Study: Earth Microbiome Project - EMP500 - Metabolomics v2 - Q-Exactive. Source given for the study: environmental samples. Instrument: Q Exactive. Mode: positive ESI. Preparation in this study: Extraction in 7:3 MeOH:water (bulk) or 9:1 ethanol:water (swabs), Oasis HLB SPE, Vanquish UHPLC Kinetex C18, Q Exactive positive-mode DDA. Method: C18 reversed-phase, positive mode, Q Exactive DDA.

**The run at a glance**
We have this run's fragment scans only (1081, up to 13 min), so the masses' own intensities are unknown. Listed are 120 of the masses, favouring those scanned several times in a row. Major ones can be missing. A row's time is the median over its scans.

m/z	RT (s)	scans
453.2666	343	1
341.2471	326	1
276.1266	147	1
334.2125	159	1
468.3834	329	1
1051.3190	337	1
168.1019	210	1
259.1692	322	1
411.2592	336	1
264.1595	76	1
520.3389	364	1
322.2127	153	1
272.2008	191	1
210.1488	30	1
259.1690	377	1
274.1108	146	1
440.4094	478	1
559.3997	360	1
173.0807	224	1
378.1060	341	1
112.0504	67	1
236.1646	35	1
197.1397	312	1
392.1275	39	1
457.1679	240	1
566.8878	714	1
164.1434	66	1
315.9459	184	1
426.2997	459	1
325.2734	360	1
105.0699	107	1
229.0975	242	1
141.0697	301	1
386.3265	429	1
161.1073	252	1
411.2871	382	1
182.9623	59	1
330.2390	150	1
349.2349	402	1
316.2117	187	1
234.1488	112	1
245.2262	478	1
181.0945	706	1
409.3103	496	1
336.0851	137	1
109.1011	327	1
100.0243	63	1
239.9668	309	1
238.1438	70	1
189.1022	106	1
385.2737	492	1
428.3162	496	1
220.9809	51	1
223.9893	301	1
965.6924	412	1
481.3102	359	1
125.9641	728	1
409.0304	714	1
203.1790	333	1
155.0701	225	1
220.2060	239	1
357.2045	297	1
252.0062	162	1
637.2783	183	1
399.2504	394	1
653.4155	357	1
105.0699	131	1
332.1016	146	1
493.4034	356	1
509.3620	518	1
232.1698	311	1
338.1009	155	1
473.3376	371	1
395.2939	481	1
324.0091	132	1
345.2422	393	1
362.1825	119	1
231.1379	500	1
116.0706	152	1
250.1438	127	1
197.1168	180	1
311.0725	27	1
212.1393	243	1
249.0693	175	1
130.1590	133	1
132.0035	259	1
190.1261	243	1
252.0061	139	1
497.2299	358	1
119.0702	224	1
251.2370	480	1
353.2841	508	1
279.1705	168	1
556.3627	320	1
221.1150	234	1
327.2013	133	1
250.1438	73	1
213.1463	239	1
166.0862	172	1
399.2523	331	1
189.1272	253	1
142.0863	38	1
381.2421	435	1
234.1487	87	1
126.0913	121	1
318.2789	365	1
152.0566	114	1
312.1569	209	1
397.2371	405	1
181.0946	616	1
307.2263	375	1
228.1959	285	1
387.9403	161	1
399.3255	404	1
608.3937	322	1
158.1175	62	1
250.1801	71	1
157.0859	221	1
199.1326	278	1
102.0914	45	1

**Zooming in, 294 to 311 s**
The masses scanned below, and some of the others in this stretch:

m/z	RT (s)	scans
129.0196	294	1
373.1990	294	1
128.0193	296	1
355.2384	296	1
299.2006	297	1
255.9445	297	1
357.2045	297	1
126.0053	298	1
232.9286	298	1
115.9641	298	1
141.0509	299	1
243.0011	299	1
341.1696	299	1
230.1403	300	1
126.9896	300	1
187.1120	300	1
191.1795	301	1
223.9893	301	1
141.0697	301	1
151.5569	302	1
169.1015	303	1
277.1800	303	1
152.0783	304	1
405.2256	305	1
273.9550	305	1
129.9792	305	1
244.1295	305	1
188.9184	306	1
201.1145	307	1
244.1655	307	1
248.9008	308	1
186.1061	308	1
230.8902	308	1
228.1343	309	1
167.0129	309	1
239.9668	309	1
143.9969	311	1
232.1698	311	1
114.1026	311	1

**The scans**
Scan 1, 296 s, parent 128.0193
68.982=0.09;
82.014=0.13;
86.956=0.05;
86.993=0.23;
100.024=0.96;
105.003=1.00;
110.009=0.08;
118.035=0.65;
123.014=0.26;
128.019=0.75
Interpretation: Likely magnesium adduct ion: MgC3H6NO3+.

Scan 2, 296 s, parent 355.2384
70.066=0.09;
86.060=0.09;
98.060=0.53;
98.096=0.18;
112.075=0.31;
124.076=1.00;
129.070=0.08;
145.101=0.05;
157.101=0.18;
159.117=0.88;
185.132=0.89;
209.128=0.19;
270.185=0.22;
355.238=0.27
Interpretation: Tentative composition C22H31N2O2+.
Peaks:
  70.066 C4H8N+
  86.060 C4H8NO+
  98.060 C5H8NO+
  98.096 C6H12N+
  112.075 C6H10NO+
  124.076 C7H10NO+
  129.070 C10H9+
  145.101 C11H13+
  157.101 C12H13+
  159.117 C12H15+
  185.132 C14H17+
  209.128 C11H17N2O2+
  270.185 C18H24NO+ (C4H7NO lost)
  355.238 C22H31N2O2+ (precursor)

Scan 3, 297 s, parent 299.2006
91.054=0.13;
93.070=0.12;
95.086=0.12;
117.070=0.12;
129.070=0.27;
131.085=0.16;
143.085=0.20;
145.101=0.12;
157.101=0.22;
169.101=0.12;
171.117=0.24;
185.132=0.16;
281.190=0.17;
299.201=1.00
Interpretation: Composition C20H27O2+; not identified further.
Peaks:
  91.054 C7H7+
  93.070 C7H9+
  95.086 C7H11+
  117.070 C9H9+
  129.070 C10H9+
  131.085 C10H11+
  143.085 C11H11+
  145.101 C11H13+
  157.101 C12H13+
  169.101 C13H13+
  171.117 C13H15+
  185.132 C14H17+
  281.190 C20H25O+ (H2O lost)
  299.201 C20H27O2+ (precursor)

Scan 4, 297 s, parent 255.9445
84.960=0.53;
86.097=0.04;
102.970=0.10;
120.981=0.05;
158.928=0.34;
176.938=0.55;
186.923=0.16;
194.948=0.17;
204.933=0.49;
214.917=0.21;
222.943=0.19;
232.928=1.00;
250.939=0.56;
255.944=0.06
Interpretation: Reads as inorganic or metal-containing ion.

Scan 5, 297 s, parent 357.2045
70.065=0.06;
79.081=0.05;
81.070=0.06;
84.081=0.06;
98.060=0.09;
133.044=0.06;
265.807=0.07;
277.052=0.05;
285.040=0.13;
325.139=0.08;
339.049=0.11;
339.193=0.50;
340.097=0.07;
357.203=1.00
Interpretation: Low-mass fragments fit 98.060 C5H8NO+, 84.081 C5H10N+, 81.070 C6H9+, 70.065 C4H8N+. No formula scored well. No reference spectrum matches.

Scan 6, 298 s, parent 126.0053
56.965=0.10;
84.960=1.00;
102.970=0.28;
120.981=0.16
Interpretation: Reads as inorganic or metal-containing ion.

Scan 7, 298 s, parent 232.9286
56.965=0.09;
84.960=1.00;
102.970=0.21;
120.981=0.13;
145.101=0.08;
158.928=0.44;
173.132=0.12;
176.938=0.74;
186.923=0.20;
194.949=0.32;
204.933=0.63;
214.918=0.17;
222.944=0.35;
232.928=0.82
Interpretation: Reads as inorganic or metal-containing ion.

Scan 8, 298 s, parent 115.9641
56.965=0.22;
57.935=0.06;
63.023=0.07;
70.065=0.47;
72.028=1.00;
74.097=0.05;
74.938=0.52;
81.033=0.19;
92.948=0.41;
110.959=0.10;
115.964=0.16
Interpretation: Reads as inorganic or metal-containing ion. This scan alone may not settle the call.

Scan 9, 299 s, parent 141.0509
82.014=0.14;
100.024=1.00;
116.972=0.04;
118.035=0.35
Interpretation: Likely magnesium adduct ion: MgC4H9N2O2+.

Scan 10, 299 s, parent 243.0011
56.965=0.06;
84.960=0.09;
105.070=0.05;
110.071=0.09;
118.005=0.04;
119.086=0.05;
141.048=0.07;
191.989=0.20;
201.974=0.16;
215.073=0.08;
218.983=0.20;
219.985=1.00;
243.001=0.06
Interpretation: Reads as inorganic or metal-containing ion.

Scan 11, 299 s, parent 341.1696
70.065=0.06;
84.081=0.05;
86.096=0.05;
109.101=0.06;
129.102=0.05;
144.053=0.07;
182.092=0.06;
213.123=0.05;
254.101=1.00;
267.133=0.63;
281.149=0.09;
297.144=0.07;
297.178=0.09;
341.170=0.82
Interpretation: Low-mass fragments fit 109.101 C8H13+, 70.065 C4H8N+. No formula scored well. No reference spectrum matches.

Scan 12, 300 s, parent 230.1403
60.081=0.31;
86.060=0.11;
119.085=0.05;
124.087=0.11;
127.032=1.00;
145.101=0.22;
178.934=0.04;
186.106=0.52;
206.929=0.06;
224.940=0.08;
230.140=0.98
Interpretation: Tentative composition C12H16N5+. This spectrum alone may not be enough to confirm it.

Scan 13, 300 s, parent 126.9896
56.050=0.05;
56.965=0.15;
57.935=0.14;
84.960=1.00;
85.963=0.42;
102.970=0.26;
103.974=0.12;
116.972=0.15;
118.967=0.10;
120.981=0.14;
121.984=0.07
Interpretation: Reads as inorganic or metal-containing ion.

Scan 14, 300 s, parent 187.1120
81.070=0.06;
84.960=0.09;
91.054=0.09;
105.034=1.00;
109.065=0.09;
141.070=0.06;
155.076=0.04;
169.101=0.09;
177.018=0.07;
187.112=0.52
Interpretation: Composition C13H15O+; not identified further.
Peaks:
  81.070 C6H9+
  91.054 C7H7+ (C6H8O lost)
  105.034 C7H5O+ (C6H10 lost)
  109.065 C7H9O+ (C6H6 lost)
  141.070 C11H9+ (C2H6O lost)
  169.101 C13H13+ (H2O lost)
  187.112 C13H15O+ (precursor)

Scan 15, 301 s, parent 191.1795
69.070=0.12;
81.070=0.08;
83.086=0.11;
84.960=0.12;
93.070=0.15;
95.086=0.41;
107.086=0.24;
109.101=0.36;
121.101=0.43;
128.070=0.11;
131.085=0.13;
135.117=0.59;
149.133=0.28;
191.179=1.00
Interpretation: Composition C14H23+; not identified further.
Peaks:
  69.070 C5H9+
  81.070 C6H9+
  83.086 C6H11+
  93.070 C7H9+ (C7H14 lost)
  95.086 C7H11+ (C7H12 lost)
  107.086 C8H11+ (C6H12 lost)
  109.101 C8H13+ (C6H10 lost)
  121.101 C9H13+ (C5H10 lost)
  135.117 C10H15+ (C4H8 lost)
  149.133 C11H17+ (C3H6 lost)
  191.179 C14H23+ (precursor)

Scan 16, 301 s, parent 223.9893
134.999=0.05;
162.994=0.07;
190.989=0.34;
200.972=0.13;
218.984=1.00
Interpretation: Reads as metal adduct ion.

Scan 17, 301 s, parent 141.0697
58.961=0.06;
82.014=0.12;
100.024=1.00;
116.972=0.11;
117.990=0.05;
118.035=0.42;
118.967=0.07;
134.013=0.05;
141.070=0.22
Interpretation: Tentative composition C11H9+. Possibly formed in the source. Some main peaks are unassigned, so the spectrum may be mixed.

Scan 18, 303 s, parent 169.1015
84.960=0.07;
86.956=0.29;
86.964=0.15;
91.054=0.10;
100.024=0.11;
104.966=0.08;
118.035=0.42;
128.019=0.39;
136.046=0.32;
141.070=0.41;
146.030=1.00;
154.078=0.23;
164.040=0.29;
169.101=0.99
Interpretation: Tentative composition C13H13+. This scan alone may not settle the call. Some main peaks are unassigned, so the spectrum may be mixed.

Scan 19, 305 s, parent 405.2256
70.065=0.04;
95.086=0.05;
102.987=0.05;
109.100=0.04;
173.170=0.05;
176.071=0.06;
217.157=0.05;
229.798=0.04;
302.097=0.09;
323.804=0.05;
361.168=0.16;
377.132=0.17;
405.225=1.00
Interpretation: Low-mass fragments fit 95.086 C7H11+, 70.065 C4H8N+. No formula scored well. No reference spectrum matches.

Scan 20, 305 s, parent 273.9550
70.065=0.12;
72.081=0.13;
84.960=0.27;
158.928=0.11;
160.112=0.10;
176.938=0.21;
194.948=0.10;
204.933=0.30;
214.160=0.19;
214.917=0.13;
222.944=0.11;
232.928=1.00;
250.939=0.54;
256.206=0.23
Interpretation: Reads as inorganic or metal-containing ion.

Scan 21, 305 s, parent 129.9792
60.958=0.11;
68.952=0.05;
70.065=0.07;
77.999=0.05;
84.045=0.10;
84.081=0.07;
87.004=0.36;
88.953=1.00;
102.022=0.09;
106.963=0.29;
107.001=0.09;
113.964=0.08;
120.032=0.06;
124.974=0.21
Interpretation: No formula scored well. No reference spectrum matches.

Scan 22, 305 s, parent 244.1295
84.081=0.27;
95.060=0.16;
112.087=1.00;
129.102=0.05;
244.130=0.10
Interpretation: Ion C10H18N3O4+, likely [M+H]+ of C10H17N3O4; structure open.
Peaks:
  84.081 C5H10N+
  95.060 C5H7N2+
  112.087 C5H10N3+
  129.102 C6H13N2O+
  244.130 C10H18N3O4+ (precursor)

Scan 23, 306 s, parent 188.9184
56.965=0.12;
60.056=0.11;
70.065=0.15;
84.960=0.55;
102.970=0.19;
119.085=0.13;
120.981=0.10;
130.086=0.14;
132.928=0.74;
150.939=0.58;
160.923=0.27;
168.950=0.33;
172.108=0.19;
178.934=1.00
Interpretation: Reads as inorganic or metal-containing ion.

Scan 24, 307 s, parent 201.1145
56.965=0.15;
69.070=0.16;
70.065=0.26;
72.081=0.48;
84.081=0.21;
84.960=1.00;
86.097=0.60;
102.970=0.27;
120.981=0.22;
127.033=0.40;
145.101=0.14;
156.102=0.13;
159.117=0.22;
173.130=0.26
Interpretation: Low-mass fragments fit 159.117 C12H15+, 145.101 C11H13+, 86.097 C5H12N+, 84.081 C5H10N+, 72.081 C4H10N+, 70.065 C4H8N+, 69.070 C5H9+. No formula scored well. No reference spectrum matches.

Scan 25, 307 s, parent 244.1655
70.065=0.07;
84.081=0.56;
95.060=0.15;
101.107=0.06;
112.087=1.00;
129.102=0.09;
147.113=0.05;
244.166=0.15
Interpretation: Lysylproline, NCCCCC(N)C(=O)N1CCCC1C(=O)O or a close isomer (C11H21N3O3, [M+H]+). Likely class: Carboxylic acids and derivatives.
Peaks:
  70.065 C4H8N+
  84.081 C5H10N+
  95.060 C5H7N2+
  101.107 C5H13N2+
  112.087 C5H10N3+
  129.102 C6H13N2O+
  147.113 C6H15N2O2+ (C5H7NO lost)
  244.166 C11H22N3O3+ (precursor)

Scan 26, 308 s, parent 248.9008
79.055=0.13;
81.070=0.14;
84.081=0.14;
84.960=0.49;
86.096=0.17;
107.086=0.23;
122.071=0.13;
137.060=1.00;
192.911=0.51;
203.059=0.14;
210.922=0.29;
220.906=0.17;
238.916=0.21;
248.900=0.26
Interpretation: Losses from the precursor: CO to 220.906. No formula scored well. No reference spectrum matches.

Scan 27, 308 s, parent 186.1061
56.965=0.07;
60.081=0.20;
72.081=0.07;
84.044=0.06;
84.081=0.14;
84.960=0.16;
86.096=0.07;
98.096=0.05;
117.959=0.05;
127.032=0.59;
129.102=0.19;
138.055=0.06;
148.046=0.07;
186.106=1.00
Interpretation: Tentative composition C8H16N3S+. This spectrum alone may not be enough to confirm it.
Peaks:
  60.081 C3H10N+
  72.081 C4H10N+
  84.081 C5H10N+
  86.096 C5H12N+
  98.096 C6H12N+ (C2H4N2S lost)
  127.032 C5H7N2S+ (C3H9N lost)
  186.106 C8H16N3S+ (precursor)

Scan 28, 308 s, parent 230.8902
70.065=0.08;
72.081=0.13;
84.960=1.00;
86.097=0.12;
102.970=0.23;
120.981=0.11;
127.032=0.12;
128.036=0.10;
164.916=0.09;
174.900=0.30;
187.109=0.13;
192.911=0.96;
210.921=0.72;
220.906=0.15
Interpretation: Reads as inorganic or metal-containing ion.

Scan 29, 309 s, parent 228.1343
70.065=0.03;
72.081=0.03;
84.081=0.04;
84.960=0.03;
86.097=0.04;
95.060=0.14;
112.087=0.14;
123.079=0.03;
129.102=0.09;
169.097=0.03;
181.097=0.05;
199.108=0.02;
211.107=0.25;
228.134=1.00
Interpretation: Tentative composition C10H18N3O3+.
Peaks:
  70.065 C4H8N+
  72.081 C4H10N+
  84.081 C5H10N+
  86.097 C5H12N+
  95.060 C5H7N2+
  112.087 C5H10N3+
  123.079 C6H9N3+•
  129.102 C6H13N2O+ (C4H5NO2 lost)
  169.097 C8H13N2O2+ (C2H5NO lost)
  181.097 C9H13N2O2+ (CH5NO lost)
  199.108 C9H15N2O3+ (CH3N lost)
  228.134 C10H18N3O3+ (precursor)

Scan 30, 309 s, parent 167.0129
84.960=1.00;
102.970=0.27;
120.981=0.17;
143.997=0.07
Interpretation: Reads as inorganic or metal-containing ion.

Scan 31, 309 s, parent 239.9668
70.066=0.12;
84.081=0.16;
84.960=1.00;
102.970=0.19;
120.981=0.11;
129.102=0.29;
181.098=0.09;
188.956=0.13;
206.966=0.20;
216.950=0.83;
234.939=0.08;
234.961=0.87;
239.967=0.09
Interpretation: Reads as inorganic or metal-containing ion.

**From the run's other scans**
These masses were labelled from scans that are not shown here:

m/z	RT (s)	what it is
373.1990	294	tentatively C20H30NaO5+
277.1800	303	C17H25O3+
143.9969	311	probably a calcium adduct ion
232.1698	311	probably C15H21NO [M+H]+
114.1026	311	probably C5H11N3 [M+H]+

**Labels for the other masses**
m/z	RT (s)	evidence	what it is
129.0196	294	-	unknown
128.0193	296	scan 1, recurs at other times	probably a magnesium adduct ion (perhaps background, or a peak's tail)
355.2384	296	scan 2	tentatively C22H31N2O2+
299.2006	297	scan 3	C20H27O2+
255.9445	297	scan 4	probably an inorganic or metal-containing ion
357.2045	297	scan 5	unknown
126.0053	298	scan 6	probably an inorganic or metal-containing ion
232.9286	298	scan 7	probably an inorganic or metal-containing ion
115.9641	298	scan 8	probably an inorganic or metal-containing ion
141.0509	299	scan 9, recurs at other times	probably a magnesium adduct ion (perhaps background, or a peak's tail)
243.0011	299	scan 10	probably an inorganic or metal-containing ion
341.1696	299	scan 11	unknown
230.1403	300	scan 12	tentatively C12H16N5+
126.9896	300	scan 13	probably an inorganic or metal-containing ion
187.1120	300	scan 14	C13H15O+
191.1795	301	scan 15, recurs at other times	C14H23+ (perhaps background, or a peak's tail)
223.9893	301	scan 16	probably a metal adduct ion
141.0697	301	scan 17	tentatively C11H9+ (the spectrum may be mixed)
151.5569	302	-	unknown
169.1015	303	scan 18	tentatively C13H13+ (the spectrum may be mixed)
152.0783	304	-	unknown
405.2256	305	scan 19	unknown
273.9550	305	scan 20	probably an inorganic or metal-containing ion
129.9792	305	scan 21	unknown
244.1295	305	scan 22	probably C10H17N3O4 [M+H]+
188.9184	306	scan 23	probably an inorganic or metal-containing ion
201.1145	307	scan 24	unknown
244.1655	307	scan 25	Lysylproline or an isomer, C11H21N3O3 [M+H]+
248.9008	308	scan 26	unknown
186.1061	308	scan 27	tentatively C8H16N3S+
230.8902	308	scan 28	probably an inorganic or metal-containing ion
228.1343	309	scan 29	tentatively C10H18N3O3+
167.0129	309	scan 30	probably an inorganic or metal-containing ion
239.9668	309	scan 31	probably an inorganic or metal-containing ion